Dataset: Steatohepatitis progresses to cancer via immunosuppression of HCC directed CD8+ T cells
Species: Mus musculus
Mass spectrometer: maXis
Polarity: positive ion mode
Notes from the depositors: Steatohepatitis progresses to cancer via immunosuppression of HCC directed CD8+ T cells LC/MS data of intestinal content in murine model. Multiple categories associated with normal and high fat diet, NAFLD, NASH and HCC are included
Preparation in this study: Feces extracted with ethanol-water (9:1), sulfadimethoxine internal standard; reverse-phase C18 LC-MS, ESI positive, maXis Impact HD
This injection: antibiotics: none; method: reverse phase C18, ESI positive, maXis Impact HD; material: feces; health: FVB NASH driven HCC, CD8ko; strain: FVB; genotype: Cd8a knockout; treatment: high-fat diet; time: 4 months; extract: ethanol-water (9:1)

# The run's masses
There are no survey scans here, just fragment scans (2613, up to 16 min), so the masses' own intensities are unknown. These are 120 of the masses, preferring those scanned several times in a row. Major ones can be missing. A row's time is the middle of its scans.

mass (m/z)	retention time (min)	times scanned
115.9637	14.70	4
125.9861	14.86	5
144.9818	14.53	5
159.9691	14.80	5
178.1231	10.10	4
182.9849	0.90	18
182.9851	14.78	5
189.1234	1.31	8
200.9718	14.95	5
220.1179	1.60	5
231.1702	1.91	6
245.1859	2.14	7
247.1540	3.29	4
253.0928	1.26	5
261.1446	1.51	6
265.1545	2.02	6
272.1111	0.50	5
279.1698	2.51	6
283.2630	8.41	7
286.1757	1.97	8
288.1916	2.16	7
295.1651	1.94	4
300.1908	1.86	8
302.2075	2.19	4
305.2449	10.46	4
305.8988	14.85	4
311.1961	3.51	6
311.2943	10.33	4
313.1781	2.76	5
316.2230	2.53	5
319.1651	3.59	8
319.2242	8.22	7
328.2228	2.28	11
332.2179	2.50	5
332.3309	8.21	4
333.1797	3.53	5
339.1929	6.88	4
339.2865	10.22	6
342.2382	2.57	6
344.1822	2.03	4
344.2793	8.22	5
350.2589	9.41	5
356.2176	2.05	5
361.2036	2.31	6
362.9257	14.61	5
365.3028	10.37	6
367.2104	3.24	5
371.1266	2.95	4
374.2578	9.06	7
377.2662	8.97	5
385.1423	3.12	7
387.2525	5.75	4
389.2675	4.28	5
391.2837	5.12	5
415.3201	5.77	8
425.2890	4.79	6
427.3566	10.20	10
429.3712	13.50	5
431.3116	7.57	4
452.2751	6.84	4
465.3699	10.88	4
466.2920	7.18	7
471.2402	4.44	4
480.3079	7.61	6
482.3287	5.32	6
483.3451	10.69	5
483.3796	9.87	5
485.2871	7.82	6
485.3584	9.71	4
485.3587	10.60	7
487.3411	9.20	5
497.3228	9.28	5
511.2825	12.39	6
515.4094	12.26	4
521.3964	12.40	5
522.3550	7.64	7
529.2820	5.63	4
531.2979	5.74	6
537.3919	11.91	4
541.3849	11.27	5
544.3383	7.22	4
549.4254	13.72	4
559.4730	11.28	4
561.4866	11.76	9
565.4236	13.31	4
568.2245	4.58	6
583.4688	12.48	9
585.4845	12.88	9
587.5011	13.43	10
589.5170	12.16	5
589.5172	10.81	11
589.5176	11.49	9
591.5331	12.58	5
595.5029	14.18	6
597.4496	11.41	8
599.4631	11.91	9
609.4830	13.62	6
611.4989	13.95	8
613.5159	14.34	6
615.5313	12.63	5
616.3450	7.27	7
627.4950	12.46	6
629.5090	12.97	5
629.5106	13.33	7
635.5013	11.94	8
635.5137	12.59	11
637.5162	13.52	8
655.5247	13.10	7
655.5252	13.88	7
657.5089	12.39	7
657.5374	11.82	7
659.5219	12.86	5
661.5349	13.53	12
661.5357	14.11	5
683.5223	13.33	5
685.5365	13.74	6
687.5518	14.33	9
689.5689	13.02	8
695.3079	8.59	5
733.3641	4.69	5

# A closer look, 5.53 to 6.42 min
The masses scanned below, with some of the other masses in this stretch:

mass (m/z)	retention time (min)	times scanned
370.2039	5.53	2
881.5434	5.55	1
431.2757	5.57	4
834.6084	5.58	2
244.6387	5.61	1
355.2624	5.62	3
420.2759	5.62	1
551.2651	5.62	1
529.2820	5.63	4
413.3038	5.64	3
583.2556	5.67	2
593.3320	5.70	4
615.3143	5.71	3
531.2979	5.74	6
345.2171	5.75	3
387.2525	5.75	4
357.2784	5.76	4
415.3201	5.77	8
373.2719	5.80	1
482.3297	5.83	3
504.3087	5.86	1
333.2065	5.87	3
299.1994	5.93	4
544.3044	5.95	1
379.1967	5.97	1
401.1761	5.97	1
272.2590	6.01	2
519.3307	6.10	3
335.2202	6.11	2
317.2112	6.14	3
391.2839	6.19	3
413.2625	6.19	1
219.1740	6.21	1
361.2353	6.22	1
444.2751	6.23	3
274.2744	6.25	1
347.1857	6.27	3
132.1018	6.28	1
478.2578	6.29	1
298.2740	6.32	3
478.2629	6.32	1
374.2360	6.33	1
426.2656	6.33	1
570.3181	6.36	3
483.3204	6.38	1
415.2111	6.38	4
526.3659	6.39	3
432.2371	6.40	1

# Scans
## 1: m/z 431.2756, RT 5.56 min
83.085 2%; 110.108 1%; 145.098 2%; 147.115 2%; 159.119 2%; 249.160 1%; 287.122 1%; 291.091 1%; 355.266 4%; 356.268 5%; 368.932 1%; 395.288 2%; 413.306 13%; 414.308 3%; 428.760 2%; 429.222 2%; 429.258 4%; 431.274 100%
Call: Tentative composition C24H40NaO5+. A better scan would help confirm this.

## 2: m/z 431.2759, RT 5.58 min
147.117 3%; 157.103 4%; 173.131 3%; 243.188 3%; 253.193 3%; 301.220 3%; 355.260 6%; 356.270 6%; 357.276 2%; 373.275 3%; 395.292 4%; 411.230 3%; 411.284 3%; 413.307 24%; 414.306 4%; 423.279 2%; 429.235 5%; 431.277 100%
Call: Tentative composition C24H40NaO5+.

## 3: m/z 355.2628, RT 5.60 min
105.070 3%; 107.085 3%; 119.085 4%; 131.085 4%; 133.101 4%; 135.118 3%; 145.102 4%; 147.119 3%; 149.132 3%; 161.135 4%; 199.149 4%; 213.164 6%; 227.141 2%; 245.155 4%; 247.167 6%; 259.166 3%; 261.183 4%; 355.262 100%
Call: Ion C24H35O2+, likely [M+H-2H2O]+ of C24H38O4; structure open. Confidence 0.81.
Structure candidates for C24H38O4 [M+H-2H2O]+, most likely first:
  Apocholic acid, CC(CCC(=O)O)C1CCC2=C3CCC4CC(O)CCC4(C)C3CC(O)C21C 14%
  CC(CCC(=O)O)C1CCC2C3C(O)CC4CCC=CC4(C)C3CC(O)C12C 8%
  none of these 78%
Annotated peaks:
  105.070 = C8H9+
  107.085 = C8H11+
  119.085 = C9H11+
  131.085 = C10H11+
  133.101 = C10H13+
  135.118 = C10H15+
  145.102 = C11H13+
  149.132 = C11H17+
  199.149 = C15H19+
  213.164 = C16H21+
  355.262 = precursor

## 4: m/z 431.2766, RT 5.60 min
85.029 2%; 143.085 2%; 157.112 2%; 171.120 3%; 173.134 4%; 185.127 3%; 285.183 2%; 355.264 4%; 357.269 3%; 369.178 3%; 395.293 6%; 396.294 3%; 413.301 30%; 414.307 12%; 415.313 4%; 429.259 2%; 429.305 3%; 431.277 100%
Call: Tentative composition C24H40NaO5+. A better scan would help confirm this.

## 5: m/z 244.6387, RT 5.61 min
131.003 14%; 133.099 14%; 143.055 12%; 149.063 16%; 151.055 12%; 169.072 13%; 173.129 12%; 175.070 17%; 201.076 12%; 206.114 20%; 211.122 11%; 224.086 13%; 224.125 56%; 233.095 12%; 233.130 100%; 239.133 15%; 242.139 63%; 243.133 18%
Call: Formula: undetermined. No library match.

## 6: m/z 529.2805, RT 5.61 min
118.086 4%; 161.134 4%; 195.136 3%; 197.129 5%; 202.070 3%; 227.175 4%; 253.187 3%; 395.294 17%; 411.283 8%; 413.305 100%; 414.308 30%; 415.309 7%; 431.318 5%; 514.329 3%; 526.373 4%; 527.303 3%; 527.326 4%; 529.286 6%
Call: Ion formula C27H45O8S+; adduct and structure open. A better scan would help confirm this.

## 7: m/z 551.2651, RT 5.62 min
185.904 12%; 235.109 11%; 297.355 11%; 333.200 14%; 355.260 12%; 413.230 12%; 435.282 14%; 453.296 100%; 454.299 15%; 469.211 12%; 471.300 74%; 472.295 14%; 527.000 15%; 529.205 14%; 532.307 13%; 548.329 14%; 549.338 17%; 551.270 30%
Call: Tentative composition C27H44NaO8S+.

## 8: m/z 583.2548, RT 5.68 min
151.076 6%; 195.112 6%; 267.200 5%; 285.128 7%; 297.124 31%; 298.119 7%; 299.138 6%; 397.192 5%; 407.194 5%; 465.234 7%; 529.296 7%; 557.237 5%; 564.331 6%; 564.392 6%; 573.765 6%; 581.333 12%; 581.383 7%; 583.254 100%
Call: Ion C33H35N4O6+, likely [M+H]+ of C33H34N4O6; structure open. Confidence 0.84.
Annotated peaks:
  151.076 = C9H11O2+
  195.112 = C10H15N2O2+
  285.128 = C21H17O+
  297.124 = C17H17N2O3+
  298.119 = C16H16N3O3+
  397.192 = C26H25N2O2+
  407.194 = C19H27N4O6+
  557.237 = C31H33N4O6+ (loss of C2H2)
  583.254 = precursor

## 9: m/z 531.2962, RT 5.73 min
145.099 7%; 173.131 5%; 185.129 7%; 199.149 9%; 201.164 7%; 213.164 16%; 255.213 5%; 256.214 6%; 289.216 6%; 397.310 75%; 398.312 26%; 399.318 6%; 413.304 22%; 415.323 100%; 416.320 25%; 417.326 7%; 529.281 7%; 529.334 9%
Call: Ion formula C27H47O8S+; adduct and structure open.

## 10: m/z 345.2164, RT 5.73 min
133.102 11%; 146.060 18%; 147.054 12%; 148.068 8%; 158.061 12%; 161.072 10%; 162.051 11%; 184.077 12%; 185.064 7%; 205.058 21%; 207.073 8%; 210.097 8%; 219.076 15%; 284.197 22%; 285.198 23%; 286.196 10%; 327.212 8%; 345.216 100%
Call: Ion formula C20H29N2O3+; adduct and structure open. A better scan would help confirm this.

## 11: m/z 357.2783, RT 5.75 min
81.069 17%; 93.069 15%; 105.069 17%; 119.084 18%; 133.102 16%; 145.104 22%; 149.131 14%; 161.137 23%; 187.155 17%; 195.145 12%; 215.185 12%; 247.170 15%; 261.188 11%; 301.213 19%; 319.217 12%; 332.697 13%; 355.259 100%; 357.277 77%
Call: Tentative composition C24H37O2+.

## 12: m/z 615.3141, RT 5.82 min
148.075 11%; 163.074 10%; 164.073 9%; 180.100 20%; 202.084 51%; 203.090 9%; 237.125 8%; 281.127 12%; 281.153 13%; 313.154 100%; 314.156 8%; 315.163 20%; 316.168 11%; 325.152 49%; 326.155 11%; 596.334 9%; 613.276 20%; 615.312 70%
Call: Ion C33H44N4NaO6+, likely [M+Na]+ of C33H44N4O6; structure open. Confidence 0.79.
Structure candidates for C33H44N4O6 [M+Na]+, most likely first:
  Urobilinogen, CCC1=C(C)C(Cc2[nH]c(Cc3[nH]c(CC4NC(=O)C(C)=C4CC)c(C)c3CCC(=O)O)c(CCC(=O)O)c2C)NC1=O 49%
  none of these 51%
Annotated peaks:
  148.075 = C9H10NO+
  202.084 = C10H13NNaO2+
  237.125 = C15H18NaO+
  281.127 = C15H18N2NaO2+
  281.153 = C19H21O2+
  313.154 = C18H21N2O3+
  315.163 = C11H24N4NaO5+
  325.152 = C17H22N2NaO3+
  615.312 = precursor

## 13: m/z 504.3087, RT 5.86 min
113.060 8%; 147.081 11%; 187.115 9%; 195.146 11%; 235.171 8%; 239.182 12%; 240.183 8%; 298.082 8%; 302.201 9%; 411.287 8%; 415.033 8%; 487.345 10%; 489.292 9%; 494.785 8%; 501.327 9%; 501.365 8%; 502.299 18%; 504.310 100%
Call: Tentative composition C27H47NNaO4S+. This ion alone may not settle the call.

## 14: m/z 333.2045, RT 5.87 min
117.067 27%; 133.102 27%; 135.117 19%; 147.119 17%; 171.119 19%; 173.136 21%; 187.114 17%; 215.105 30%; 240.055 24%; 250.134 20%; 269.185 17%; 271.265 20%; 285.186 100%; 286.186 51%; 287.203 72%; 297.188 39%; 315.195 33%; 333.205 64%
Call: Tentative composition C20H29O4+. A better scan would help confirm this.

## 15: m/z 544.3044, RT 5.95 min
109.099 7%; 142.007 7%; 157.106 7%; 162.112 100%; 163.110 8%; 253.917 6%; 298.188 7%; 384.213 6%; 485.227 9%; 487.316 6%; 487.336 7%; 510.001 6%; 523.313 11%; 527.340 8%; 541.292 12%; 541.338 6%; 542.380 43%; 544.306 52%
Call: Low-mass fragments fit 162.112 C7H16NO3+. Formula: undetermined. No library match.

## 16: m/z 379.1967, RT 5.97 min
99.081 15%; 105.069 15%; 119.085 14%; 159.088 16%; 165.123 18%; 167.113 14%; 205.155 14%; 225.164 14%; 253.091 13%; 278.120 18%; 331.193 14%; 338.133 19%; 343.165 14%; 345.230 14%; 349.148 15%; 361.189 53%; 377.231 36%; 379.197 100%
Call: Precursor loses CH4S to 331.193. Low-mass fragments fit 165.123 C6H17N2O3+, 119.085 C9H11+. Formula: undetermined. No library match.

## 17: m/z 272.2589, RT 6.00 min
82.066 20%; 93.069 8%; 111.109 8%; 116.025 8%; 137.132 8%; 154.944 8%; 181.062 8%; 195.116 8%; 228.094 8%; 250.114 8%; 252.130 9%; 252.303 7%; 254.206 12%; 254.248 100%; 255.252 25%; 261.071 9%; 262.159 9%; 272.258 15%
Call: Tentative composition C16H34NO2+. Confidence 0.60.
Annotated peaks:
  93.069 = C7H9+
  137.132 = C10H17+
  254.248 = C16H32NO+ (loss of H2O)
  272.258 = precursor

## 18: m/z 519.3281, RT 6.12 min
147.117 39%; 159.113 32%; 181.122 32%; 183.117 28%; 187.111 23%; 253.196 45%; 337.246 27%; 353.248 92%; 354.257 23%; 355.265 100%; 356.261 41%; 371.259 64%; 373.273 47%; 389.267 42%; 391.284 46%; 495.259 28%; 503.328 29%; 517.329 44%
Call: Low-mass fragments fit 159.113 C7H15N2O2+, 147.117 C11H15+. Formula: undetermined. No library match.

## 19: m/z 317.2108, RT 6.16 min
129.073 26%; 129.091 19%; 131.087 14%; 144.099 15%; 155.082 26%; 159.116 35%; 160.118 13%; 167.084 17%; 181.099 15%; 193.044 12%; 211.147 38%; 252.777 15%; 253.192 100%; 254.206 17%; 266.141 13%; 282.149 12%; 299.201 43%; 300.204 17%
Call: Ion formula C20H29O3+; adduct and structure open. Much of the strong signal is not assigned to this ion.

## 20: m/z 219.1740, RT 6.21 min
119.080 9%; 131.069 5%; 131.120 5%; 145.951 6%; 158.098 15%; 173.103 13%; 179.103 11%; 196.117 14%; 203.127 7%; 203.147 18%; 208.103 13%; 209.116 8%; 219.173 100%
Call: Tentative composition C15H23O+. A better scan would help confirm this.

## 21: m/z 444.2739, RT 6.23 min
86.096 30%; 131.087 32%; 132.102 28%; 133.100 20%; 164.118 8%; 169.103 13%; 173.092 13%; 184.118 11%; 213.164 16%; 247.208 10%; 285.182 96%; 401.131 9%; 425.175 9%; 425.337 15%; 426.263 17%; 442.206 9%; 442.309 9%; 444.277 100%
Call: Precursor loses H2O to 426.263. Low-mass fragments fit 173.092 C7H13N2O3+, 164.118 C9H14N3+, 132.102 C6H14NO2+. Formula: undetermined. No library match.

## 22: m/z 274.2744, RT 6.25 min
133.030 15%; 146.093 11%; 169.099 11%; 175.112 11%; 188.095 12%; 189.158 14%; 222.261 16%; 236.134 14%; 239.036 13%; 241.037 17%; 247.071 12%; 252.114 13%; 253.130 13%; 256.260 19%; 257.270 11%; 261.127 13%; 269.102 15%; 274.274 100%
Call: Tentative composition C16H36NO2+. A better scan would help confirm this. Much of the strong signal is not assigned to this ion.

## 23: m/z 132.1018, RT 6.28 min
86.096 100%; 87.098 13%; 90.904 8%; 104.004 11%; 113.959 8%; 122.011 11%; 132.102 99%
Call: Ion C6H14NO2+, likely [M+H]+ of C6H13NO2; structure open. A better scan would help confirm this. Confidence 0.87.
Structure candidates for C6H13NO2 [M+H]+, most likely first:
  Isoleucine, CCC(C)C(N)C(=O)O 23%
  Leucine, CC(C)CC(N)C(=O)O 5%
  none of these 72%
Annotated peaks:
  86.096 = C5H12N+ (loss of CH2O2)
  132.102 = precursor

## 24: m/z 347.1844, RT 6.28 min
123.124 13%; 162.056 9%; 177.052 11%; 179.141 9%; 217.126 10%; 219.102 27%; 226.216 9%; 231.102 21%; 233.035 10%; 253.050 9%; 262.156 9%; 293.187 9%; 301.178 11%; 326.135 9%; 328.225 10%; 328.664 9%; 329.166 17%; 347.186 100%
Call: Ion formula C20H27O5+; adduct and structure open.

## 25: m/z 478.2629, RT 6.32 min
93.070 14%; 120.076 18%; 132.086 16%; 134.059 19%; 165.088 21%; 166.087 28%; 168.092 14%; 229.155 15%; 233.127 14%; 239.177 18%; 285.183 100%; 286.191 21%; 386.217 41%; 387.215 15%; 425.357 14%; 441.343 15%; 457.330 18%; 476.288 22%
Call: Low-mass fragments fit 166.087 C9H12NO2+, 93.070 C7H9+. Formula: undetermined. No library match.

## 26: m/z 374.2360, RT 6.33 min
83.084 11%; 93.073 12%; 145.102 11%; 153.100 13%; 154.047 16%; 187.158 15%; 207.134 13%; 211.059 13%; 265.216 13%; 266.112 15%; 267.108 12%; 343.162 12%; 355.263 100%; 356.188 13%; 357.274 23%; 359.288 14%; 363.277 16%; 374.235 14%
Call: Tentative composition C19H36NO4S+. A better scan would help confirm this. Much of the strong signal is not assigned to this ion.

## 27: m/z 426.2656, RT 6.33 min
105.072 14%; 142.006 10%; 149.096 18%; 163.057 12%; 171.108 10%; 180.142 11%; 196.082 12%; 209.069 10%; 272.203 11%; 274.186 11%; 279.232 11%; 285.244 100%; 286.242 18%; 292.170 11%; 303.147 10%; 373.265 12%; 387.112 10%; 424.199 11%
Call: Low-mass fragments fit 149.096 C10H13O+. Formula: undetermined. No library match.

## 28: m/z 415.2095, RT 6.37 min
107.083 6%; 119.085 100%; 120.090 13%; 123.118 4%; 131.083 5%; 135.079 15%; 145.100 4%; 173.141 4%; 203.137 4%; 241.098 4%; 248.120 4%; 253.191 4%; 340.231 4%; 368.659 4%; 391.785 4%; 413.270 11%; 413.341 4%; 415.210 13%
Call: Ion C24H31O6+, likely [M+H]+ of C24H30O6; structure open. A better scan would help confirm this. Confidence 0.75.
Annotated peaks:
  119.085 = C9H11+
  145.100 = C11H13+
  415.210 = precursor

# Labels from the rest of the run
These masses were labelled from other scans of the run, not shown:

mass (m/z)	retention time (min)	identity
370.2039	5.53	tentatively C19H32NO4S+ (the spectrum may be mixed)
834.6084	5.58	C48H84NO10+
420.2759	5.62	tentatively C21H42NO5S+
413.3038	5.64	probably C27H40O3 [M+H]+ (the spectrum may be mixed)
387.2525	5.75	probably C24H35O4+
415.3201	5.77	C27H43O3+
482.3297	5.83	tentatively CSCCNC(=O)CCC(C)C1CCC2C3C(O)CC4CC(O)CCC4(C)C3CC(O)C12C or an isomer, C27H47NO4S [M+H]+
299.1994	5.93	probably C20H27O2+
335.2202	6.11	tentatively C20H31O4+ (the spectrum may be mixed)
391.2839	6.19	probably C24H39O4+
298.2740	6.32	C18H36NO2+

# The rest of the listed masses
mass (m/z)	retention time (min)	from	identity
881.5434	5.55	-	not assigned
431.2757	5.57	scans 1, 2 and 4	tentatively C24H40NaO5+
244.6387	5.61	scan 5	not assigned
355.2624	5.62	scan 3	probably C24H38O4 [M+H-2H2O]+
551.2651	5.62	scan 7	tentatively C27H44NaO8S+
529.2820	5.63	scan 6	probably C27H45O8S+
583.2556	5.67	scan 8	probably C33H34N4O6 [M+H]+
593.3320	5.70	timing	probably [M+H]+ of the molecule that gives 615.3143 (C33H44N4O6)
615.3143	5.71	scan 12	probably C33H44N4O6 [M+Na]+
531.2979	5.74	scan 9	probably C27H47O8S+
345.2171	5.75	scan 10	probably C20H29N2O3+
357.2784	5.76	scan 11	tentatively C24H37O2+
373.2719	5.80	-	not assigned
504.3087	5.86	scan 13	tentatively C27H47NNaO4S+
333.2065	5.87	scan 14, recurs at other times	tentatively C20H29O4+ (perhaps background, or a peak's tail)
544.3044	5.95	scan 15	not assigned
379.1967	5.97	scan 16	not assigned
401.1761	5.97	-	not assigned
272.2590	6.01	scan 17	tentatively C16H34NO2+
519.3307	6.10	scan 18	not assigned
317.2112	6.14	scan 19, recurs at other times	probably C20H29O3+ (the spectrum may be mixed) (perhaps background, or a peak's tail)
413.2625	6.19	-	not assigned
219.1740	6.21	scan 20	tentatively C15H23O+
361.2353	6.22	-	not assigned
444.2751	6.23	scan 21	not assigned
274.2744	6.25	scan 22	tentatively C16H36NO2+ (the spectrum may be mixed)
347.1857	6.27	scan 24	probably C20H27O5+
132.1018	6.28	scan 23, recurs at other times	probably C6H13NO2 [M+H]+ (perhaps background, or a peak's tail)
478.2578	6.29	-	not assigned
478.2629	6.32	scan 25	not assigned
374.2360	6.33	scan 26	tentatively C19H36NO4S+ (the spectrum may be mixed)
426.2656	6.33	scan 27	not assigned
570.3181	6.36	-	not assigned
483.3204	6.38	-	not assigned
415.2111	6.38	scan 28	probably C24H30O6 [M+H]+
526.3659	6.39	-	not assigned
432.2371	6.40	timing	probably [M+NH4]+ of the molecule that gives 415.2111 (C24H30O6)

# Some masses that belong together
- At 5.71 min, 2 masses probably come from one molecule, C33H44N4O6: 615.3143 [M+Na]+ and 593.3320 [M+H]+.
- At 6.38 min, 2 masses probably come from one molecule, C24H30O6: 415.2111 [M+H]+ and 432.2371 [M+NH4]+.